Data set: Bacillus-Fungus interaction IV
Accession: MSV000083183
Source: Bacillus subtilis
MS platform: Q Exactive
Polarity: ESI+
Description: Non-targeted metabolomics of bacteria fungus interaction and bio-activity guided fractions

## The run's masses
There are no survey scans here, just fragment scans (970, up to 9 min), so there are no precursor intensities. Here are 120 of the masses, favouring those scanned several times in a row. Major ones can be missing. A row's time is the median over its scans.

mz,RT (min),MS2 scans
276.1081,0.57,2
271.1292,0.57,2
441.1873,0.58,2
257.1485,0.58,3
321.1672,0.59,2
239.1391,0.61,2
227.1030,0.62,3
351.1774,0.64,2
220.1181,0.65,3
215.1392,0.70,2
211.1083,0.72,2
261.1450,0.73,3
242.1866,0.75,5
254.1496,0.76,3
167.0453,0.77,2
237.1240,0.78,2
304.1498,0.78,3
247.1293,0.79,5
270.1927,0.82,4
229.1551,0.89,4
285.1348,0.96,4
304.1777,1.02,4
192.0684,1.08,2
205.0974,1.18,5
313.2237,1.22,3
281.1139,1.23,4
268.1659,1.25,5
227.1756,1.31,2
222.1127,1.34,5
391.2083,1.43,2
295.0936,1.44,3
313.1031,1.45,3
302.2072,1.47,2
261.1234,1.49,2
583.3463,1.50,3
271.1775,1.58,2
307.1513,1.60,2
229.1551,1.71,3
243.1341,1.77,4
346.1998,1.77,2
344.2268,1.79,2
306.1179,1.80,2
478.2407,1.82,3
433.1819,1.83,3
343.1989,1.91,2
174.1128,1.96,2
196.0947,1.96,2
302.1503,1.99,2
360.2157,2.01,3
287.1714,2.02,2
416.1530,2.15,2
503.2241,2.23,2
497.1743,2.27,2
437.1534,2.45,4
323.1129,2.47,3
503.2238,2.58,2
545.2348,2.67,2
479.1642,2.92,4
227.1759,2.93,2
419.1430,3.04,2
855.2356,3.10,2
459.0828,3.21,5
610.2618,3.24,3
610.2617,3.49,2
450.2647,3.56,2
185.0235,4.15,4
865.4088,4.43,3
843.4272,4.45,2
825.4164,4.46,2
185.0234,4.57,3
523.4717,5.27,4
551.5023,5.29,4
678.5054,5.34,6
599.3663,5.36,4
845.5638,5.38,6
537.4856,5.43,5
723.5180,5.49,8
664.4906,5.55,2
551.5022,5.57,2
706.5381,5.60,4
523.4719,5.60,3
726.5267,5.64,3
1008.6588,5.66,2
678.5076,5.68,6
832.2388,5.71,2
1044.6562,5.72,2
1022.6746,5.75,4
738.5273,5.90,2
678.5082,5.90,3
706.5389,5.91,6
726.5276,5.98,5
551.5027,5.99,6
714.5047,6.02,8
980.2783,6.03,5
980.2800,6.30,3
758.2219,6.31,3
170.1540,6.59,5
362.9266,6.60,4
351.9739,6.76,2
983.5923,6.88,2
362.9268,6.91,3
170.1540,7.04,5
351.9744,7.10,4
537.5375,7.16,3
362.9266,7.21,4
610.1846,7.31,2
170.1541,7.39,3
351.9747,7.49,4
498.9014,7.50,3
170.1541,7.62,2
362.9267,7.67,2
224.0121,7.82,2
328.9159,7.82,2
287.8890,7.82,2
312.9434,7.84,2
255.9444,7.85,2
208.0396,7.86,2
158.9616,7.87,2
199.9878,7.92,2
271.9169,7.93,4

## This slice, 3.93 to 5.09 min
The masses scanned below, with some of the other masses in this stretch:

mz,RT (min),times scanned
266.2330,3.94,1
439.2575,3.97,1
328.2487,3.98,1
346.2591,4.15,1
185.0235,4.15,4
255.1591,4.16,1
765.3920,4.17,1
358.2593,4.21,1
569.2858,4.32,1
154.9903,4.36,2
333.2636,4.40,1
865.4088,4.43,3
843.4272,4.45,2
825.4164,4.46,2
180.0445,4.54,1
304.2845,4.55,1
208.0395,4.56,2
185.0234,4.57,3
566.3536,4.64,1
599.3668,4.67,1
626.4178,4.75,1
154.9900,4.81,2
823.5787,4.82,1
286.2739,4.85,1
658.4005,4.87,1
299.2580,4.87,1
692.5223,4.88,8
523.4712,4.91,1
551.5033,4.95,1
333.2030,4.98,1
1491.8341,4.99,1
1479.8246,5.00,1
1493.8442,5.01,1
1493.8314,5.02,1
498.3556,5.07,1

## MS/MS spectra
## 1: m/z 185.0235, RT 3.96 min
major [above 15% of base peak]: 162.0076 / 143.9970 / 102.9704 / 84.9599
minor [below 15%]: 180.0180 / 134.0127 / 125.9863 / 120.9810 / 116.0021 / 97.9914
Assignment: Probably not a sample metabolite as such: calcium adduct ion, CaC5H9N2O3+. Confidence 0.93.

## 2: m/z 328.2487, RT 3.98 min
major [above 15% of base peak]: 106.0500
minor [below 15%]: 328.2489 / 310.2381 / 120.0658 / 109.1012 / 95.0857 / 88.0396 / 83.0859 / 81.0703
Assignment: Likely formula C18H33NO4 ([M+H]+, ion C18H34NO4+). Confidence 0.96. Class: Carboxylic acids and derivatives.
Assigned peaks:
- m/z 88.0396 C3H6NO2+
- m/z 106.0500 C3H8NO3+
- m/z 109.1012 C8H13+
- m/z 328.2489 C18H34NO4+ precursor

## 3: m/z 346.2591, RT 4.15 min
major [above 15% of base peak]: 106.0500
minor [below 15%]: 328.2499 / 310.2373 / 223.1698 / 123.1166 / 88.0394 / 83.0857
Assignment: Likely formula C18H35NO5 ([M+H]+, ion C18H36NO5+). Confidence 1.00. Class: Carboxylic acids and derivatives.
Assigned peaks:
- m/z 88.0394 C3H6NO2+
- m/z 106.0500 C3H8NO3+
- m/z 328.2499 C18H34NO4+ loss of H2O

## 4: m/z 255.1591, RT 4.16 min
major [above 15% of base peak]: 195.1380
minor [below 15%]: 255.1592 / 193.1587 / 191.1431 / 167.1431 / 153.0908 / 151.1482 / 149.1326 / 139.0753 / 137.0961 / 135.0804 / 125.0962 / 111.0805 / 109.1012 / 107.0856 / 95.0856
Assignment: The ion is C14H23O4+. Confidence 0.99.
Assigned peaks:
- m/z 95.0856 C7H11+ loss of C7H12O4
- m/z 109.1012 C8H13+ loss of C6H10O4
- m/z 137.0961 C9H13O+ loss of C5H10O3
- m/z 139.0753 C8H11O2+ loss of C6H12O2
- m/z 149.1326 C11H17+ loss of C3H6O4
- m/z 151.1482 C11H19+ loss of C3H4O4
- m/z 167.1431 C11H19O+ loss of C3H4O3
- m/z 191.1431 C13H19O+ loss of CH2O2 + H2O
- m/z 195.1380 C12H19O2+ loss of C2H4O2
- m/z 255.1592 C14H23O4+ precursor

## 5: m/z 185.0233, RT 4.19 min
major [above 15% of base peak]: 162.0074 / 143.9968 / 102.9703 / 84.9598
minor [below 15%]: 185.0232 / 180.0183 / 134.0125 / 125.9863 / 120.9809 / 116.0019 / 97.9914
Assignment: Probably not a sample metabolite as such: calcium adduct ion, CaC5H9N2O3+. Confidence 0.93.

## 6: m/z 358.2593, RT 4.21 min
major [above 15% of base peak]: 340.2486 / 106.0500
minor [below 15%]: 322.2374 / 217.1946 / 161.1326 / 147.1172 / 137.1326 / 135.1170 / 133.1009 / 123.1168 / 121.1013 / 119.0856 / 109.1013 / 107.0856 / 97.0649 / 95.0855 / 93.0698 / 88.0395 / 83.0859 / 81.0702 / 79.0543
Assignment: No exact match. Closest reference: FA 17:1 amide of serine ([M+H]+ 356.2795), shifted by +1.9793 (+O -CH2). 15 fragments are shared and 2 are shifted. Likely C19H35NO5, observed as [M+H]+. The formula is firmer than the structure.
Assigned peaks:
- m/z 79.0543 C6H7+
- m/z 81.0702 C6H9+
- m/z 83.0859 C6H11+
- m/z 88.0395 C3H6NO2+
- m/z 93.0698 C7H9+
- m/z 95.0855 C7H11+
- m/z 97.0649 C6H9O+
- m/z 106.0500 C3H8NO3+
- m/z 107.0856 C8H11+
- m/z 109.1013 C8H13+
- m/z 121.1013 C9H13+
- m/z 123.1168 C9H15+
- m/z 135.1170 C10H15+
- m/z 137.1326 C10H17+
- m/z 340.2486 C19H34NO4+ loss of H2O

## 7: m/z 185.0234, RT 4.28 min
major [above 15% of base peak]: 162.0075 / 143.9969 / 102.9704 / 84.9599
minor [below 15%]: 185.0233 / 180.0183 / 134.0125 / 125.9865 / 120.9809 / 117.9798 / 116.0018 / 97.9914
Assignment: Probably not a sample metabolite as such: calcium adduct ion, CaC5H9N2O3+. Confidence 0.93.

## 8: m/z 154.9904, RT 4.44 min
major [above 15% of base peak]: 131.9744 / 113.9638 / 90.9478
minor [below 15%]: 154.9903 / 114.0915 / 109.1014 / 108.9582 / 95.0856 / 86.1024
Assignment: Probably not a sample metabolite as such: iron adduct ion, FeC4H7N2O+. Confidence 0.92.

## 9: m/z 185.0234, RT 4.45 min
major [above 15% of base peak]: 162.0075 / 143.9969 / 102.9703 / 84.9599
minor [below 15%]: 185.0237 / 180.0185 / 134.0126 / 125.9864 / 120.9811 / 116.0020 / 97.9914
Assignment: Probably not a sample metabolite as such: calcium adduct ion, CaC5H9N2O3+. Confidence 0.93.

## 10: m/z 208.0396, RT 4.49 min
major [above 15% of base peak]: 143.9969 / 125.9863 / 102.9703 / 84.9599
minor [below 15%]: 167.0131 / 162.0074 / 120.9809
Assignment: Probably not a sample metabolite as such: calcium adduct ion, CaC7H10N3O2+. Confidence 0.80.

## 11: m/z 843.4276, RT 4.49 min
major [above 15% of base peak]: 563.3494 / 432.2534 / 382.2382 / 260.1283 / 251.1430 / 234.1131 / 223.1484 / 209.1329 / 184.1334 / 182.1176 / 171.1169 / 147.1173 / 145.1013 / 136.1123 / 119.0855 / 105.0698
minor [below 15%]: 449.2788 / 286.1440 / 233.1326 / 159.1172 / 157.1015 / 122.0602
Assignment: Tentative composition C44H63N2O14+. Confidence 0.67.
Assigned peaks:
- m/z 105.0698 C8H9+
- m/z 119.0855 C9H11+
- m/z 122.0602 C7H8NO+
- m/z 136.1123 C9H14N+
- m/z 145.1013 C11H13+
- m/z 147.1173 C11H15+
- m/z 157.1015 C12H13+
- m/z 159.1172 C12H15+
- m/z 171.1169 C13H15+
- m/z 182.1176 C10H16NO2+
- m/z 184.1334 C10H18NO2+
- m/z 209.1329 C16H17+
- m/z 223.1484 C17H19+
- m/z 233.1326 C18H17+
- m/z 234.1131 C13H16NO3+
- m/z 251.1430 C18H19O+
- m/z 260.1283 C15H18NO3+
- m/z 286.1440 C17H20NO3+
- m/z 382.2382 C24H32NO3+
- m/z 432.2534 C28H34NO3+
- m/z 449.2788 C28H37N2O3+
- m/z 563.3494 C34H47N2O5+

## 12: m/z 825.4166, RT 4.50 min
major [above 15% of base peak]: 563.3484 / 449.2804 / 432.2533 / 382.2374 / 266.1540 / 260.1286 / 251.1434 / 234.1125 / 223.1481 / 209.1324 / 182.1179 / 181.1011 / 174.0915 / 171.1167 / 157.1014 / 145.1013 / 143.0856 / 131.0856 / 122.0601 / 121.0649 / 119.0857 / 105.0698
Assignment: Small ions: 171.1167 C13H15+, 157.1014 C12H13+, 145.1013 C11H13+, 143.0856 C11H11+, 131.0856 C10H11+, 121.0649 C8H9O+, 119.0857 C9H11+, 105.0698 C8H9+. Formula: undetermined. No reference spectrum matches.

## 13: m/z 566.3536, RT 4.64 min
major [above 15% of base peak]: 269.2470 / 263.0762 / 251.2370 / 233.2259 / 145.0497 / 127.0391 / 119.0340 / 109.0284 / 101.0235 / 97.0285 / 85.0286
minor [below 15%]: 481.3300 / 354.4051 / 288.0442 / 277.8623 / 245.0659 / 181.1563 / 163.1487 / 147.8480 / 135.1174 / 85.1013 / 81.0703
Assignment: Likely formula C27H48O11 ([M+NH4]+, ion C27H52NO11+). Confidence 0.99. Class: Saccharolipids.
Assigned peaks:
- m/z 81.0703 C6H9+
- m/z 85.0286 C4H5O2+
- m/z 85.1013 C6H13+
- m/z 97.0285 C5H5O2+
- m/z 101.0235 C4H5O3+
- m/z 109.0284 C6H5O2+
- m/z 119.0340 C4H7O4+
- m/z 127.0391 C6H7O3+
- m/z 135.1174 C10H15+
- m/z 145.0497 C6H9O4+
- m/z 163.1487 C12H19+
- m/z 233.2259 C17H29+
- m/z 245.0659 C10H13O7+
- m/z 251.2370 C17H31O+
- m/z 263.0762 C10H15O8+
- m/z 269.2470 C17H33O2+

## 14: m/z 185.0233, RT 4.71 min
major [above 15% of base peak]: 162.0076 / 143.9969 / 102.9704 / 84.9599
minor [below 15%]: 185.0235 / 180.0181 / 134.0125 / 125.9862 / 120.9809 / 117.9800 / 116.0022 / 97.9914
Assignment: Probably not a sample metabolite as such: calcium adduct ion, CaC5H9N2O3+. Confidence 0.93.

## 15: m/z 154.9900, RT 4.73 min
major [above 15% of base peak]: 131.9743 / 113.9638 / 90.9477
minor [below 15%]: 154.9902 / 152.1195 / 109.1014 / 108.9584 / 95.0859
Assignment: Reads as inorganic or metal-containing ion. Confidence 0.80.

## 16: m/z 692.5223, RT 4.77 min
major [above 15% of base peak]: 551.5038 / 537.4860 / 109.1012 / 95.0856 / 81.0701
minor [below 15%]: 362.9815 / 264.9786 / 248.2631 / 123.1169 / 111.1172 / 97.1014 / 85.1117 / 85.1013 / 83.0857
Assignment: Fragments are those of a phosphatidylethanolamine. Mass fits PE 32:0, C37H74NO8P, as [M+H]+. Sum composition; the individual chains are not resolved.
Assigned peaks:
- m/z 81.0701 C6H9+
- m/z 83.0857 C6H11+
- m/z 85.1013 C6H13+
- m/z 95.0856 C7H11+
- m/z 97.1014 C7H13+
- m/z 109.1012 C8H13+
- m/z 111.1172 C8H15+
- m/z 123.1169 C9H15+
- m/z 537.4860 C34H65O4+ loss of C3H10NO4P
- m/z 551.5038 C35H67O4+ loss of C2H8NO4P

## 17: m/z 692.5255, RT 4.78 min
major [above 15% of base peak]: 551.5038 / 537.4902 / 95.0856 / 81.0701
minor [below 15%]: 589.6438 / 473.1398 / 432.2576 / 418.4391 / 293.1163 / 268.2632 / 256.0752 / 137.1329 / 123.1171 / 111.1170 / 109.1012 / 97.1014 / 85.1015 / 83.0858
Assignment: Level 3: PE 32:0 | C37H74NO8P | [M+H]+.
Assigned peaks:
- m/z 81.0701 C6H9+
- m/z 83.0858 C6H11+
- m/z 85.1015 C6H13+
- m/z 95.0856 C7H11+
- m/z 97.1014 C7H13+
- m/z 109.1012 C8H13+
- m/z 111.1170 C8H15+
- m/z 123.1171 C9H15+
- m/z 137.1329 C10H17+
- m/z 268.2632 C17H34NO+
- m/z 537.4902 C34H65O4+ loss of C3H10NO4P
- m/z 551.5038 C35H67O4+ loss of C2H8NO4P

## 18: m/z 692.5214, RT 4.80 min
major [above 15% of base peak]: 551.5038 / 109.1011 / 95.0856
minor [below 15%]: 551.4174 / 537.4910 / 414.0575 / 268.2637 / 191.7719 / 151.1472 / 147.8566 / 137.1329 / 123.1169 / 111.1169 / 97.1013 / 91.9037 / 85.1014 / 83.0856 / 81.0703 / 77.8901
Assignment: Fragments are those of a phosphatidylethanolamine. Mass fits PE 32:0, C37H74NO8P, as [M+H]+.
Assigned peaks:
- m/z 81.0703 C6H9+
- m/z 83.0856 C6H11+
- m/z 85.1014 C6H13+
- m/z 95.0856 C7H11+
- m/z 97.1013 C7H13+
- m/z 109.1011 C8H13+
- m/z 111.1169 C8H15+
- m/z 123.1169 C9H15+
- m/z 137.1329 C10H17+
- m/z 268.2637 C17H34NO+
- m/z 537.4910 C34H65O4+ loss of C3H10NO4P
- m/z 551.5038 C35H67O4+ loss of C2H8NO4P

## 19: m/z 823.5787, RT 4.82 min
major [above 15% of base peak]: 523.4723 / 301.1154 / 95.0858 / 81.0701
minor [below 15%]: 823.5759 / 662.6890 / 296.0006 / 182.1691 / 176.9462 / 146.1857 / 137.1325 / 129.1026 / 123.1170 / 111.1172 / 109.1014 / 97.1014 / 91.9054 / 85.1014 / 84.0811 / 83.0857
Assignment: [M+H]+ of C42H83N2O11P; a weak lead is CCCCCCCCCCCCCCC(=O)OCC(COP(=O)(O)OCC(O)COC(=O)C(N)CCCCN)OC(=O)CCCCCCCCCCCCCC or something close to it. Confidence 0.52. Class: Glycerophospholipids.
Ranked candidates for C42H83N2O11P [M+H]+:
- 0.32 CCCCCCCCCCCCCCC(=O)OCC(COP(=O)(O)OCC(O)COC(=O)C(N)CCCCN)OC(=O)CCCCCCCCCCCCCC
- 0.06 CC(C)CCCCCCCCCCCC(=O)OCC(COP(=O)(O)OCC(O)COC(=O)C(N)CCCCN)OC(=O)CCCCCCCCCCCC(C)C (in silico)
- 0.62 none of these
Assigned peaks:
- m/z 81.0701 C6H9+
- m/z 83.0857 C6H11+
- m/z 84.0811 C5H10N+
- m/z 85.1014 C6H13+
- m/z 95.0858 C7H11+
- m/z 97.1014 C7H13+
- m/z 109.1014 C8H13+
- m/z 111.1172 C8H15+
- m/z 123.1170 C9H15+
- m/z 137.1325 C10H17+
- m/z 523.4723 C33H63O4+
- m/z 823.5759 C42H84N2O11P+ precursor

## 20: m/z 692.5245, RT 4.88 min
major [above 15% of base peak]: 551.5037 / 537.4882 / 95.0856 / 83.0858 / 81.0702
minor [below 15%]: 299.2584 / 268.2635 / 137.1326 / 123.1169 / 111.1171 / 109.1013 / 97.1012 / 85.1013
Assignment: [M+H]+ of PE 32:0, C37H74NO8P (rule-based lipid annotation). Only the total of carbons and double bonds is known.
Assigned peaks:
- m/z 81.0702 C6H9+
- m/z 83.0858 C6H11+
- m/z 85.1013 C6H13+
- m/z 95.0856 C7H11+
- m/z 97.1012 C7H13+
- m/z 109.1013 C8H13+
- m/z 111.1171 C8H15+
- m/z 123.1169 C9H15+
- m/z 137.1326 C10H17+
- m/z 268.2635 C17H34NO+
- m/z 537.4882 C34H65O4+ loss of C3H10NO4P
- m/z 551.5037 C35H67O4+ loss of C2H8NO4P

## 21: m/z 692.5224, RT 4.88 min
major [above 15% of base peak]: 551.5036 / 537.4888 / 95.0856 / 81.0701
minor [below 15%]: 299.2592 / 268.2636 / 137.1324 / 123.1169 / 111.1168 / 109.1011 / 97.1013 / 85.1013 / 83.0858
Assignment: phosphatidylethanolamine; PE 32:0; C37H74NO8P; [M+H]+.
Assigned peaks:
- m/z 81.0701 C6H9+
- m/z 83.0858 C6H11+
- m/z 85.1013 C6H13+
- m/z 95.0856 C7H11+
- m/z 97.1013 C7H13+
- m/z 109.1011 C8H13+
- m/z 111.1168 C8H15+
- m/z 123.1169 C9H15+
- m/z 268.2636 C17H34NO+
- m/z 537.4888 C34H65O4+ loss of C3H10NO4P
- m/z 551.5036 C35H67O4+ loss of C2H8NO4P

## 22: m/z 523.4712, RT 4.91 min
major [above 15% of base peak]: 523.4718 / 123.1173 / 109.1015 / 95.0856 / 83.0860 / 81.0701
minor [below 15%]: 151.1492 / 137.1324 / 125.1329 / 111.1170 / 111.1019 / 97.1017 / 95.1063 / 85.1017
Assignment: Tentative composition C33H63O4+. Confidence 0.66.
Assigned peaks:
- m/z 81.0701 C6H9+
- m/z 83.0860 C6H11+
- m/z 85.1017 C6H13+
- m/z 95.0856 C7H11+
- m/z 97.1017 C7H13+
- m/z 109.1015 C8H13+
- m/z 111.1170 C8H15+
- m/z 123.1173 C9H15+
- m/z 125.1329 C9H17+
- m/z 137.1324 C10H17+
- m/z 151.1492 C11H19+
- m/z 523.4718 C33H63O4+ precursor

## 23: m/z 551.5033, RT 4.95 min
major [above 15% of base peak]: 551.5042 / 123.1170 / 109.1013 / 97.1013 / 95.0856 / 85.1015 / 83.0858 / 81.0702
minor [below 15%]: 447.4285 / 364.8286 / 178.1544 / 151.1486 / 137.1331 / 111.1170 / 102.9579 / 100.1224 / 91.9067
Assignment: Tentative composition C35H67O4+.
Assigned peaks:
- m/z 81.0702 C6H9+
- m/z 83.0858 C6H11+
- m/z 85.1015 C6H13+
- m/z 95.0856 C7H11+
- m/z 97.1013 C7H13+
- m/z 109.1013 C8H13+
- m/z 111.1170 C8H15+
- m/z 123.1170 C9H15+
- m/z 137.1331 C10H17+
- m/z 151.1486 C11H19+
- m/z 551.5042 C35H67O4+ precursor

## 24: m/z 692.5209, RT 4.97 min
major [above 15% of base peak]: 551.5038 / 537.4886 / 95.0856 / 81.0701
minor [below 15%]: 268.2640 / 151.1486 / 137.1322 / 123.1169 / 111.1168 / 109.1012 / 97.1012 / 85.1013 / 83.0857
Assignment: phosphatidylethanolamine; PE 32:0; C37H74NO8P; [M+H]+.
Assigned peaks:
- m/z 81.0701 C6H9+
- m/z 83.0857 C6H11+
- m/z 85.1013 C6H13+
- m/z 95.0856 C7H11+
- m/z 97.1012 C7H13+
- m/z 109.1012 C8H13+
- m/z 111.1168 C8H15+
- m/z 123.1169 C9H15+
- m/z 137.1322 C10H17+
- m/z 268.2640 C17H34NO+
- m/z 537.4886 C34H65O4+ loss of C3H10NO4P
- m/z 551.5038 C35H67O4+ loss of C2H8NO4P

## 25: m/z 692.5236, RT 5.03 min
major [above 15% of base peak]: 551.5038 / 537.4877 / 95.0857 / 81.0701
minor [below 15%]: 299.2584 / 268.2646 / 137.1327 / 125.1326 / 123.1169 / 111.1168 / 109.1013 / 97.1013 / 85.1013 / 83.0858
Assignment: Fragments are those of a phosphatidylethanolamine. Mass fits PE 32:0, C37H74NO8P, as [M+H]+.
Assigned peaks:
- m/z 81.0701 C6H9+
- m/z 83.0858 C6H11+
- m/z 85.1013 C6H13+
- m/z 95.0857 C7H11+
- m/z 97.1013 C7H13+
- m/z 109.1013 C8H13+
- m/z 111.1168 C8H15+
- m/z 123.1169 C9H15+
- m/z 137.1327 C10H17+
- m/z 268.2646 C17H34NO+
- m/z 537.4877 C34H65O4+ loss of C3H10NO4P
- m/z 551.5038 C35H67O4+ loss of C2H8NO4P

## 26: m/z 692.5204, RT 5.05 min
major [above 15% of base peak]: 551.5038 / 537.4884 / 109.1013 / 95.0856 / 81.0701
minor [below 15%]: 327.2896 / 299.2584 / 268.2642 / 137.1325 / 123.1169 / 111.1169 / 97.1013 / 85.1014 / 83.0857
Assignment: Lipid: PE 32:0 (C37H74NO8P, [M+H]+).
Assigned peaks:
- m/z 81.0701 C6H9+
- m/z 83.0857 C6H11+
- m/z 85.1014 C6H13+
- m/z 95.0856 C7H11+
- m/z 97.1013 C7H13+
- m/z 109.1013 C8H13+
- m/z 111.1169 C8H15+
- m/z 123.1169 C9H15+
- m/z 137.1325 C10H17+
- m/z 537.4884 C34H65O4+ loss of C3H10NO4P
- m/z 551.5038 C35H67O4+ loss of C2H8NO4P

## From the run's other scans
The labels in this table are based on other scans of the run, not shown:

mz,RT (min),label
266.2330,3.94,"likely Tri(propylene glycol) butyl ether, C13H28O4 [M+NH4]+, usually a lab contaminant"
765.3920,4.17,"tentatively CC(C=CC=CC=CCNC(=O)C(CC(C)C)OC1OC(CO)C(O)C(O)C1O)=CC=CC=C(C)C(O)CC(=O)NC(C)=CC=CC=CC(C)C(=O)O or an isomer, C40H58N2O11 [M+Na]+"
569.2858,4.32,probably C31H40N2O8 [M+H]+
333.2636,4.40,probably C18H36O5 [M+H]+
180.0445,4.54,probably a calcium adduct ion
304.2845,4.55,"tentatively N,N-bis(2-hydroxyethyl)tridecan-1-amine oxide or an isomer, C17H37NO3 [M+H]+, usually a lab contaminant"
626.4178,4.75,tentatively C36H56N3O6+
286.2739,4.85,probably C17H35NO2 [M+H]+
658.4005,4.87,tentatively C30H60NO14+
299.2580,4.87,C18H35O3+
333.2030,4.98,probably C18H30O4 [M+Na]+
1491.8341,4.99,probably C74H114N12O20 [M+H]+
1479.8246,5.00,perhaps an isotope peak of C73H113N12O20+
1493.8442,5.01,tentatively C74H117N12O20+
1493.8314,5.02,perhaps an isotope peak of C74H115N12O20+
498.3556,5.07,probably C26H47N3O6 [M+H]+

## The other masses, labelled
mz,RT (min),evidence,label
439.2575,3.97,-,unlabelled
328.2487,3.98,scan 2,probably C18H33NO4 [M+H]+
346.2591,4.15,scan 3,probably C18H35NO5 [M+H]+
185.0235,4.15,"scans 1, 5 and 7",probably a calcium adduct ion
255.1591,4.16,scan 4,C14H23O4+
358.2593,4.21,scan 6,probably C19H35NO5 [M+H]+
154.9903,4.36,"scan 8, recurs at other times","probably an iron adduct ion (perhaps background, or a peak's tail)"
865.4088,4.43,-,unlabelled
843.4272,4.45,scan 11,tentatively C44H63N2O14+
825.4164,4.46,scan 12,unlabelled
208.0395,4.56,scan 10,probably a calcium adduct ion
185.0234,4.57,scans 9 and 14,probably a calcium adduct ion
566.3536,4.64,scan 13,probably C27H48O11 [M+NH4]+
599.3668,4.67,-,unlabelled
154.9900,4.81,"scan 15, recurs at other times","probably an inorganic or metal-containing ion (perhaps background, or a peak's tail)"
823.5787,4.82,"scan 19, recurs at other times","tentatively CCCCCCCCCCCCCCC(=O)OCC(COP(=O)(O)OCC(O)COC(=O)C(N)CCCCN)OC(=O)CCCCCCCCCCCCCC or an isomer, C42H83N2O11P [M+H]+ (perhaps background, or a peak's tail)"
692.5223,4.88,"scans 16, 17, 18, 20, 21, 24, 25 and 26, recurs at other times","PE 32:0, C37H74NO8P [M+H]+ (perhaps background, or a peak's tail)"
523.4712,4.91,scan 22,tentatively C33H63O4+
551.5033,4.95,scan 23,tentatively C35H67O4+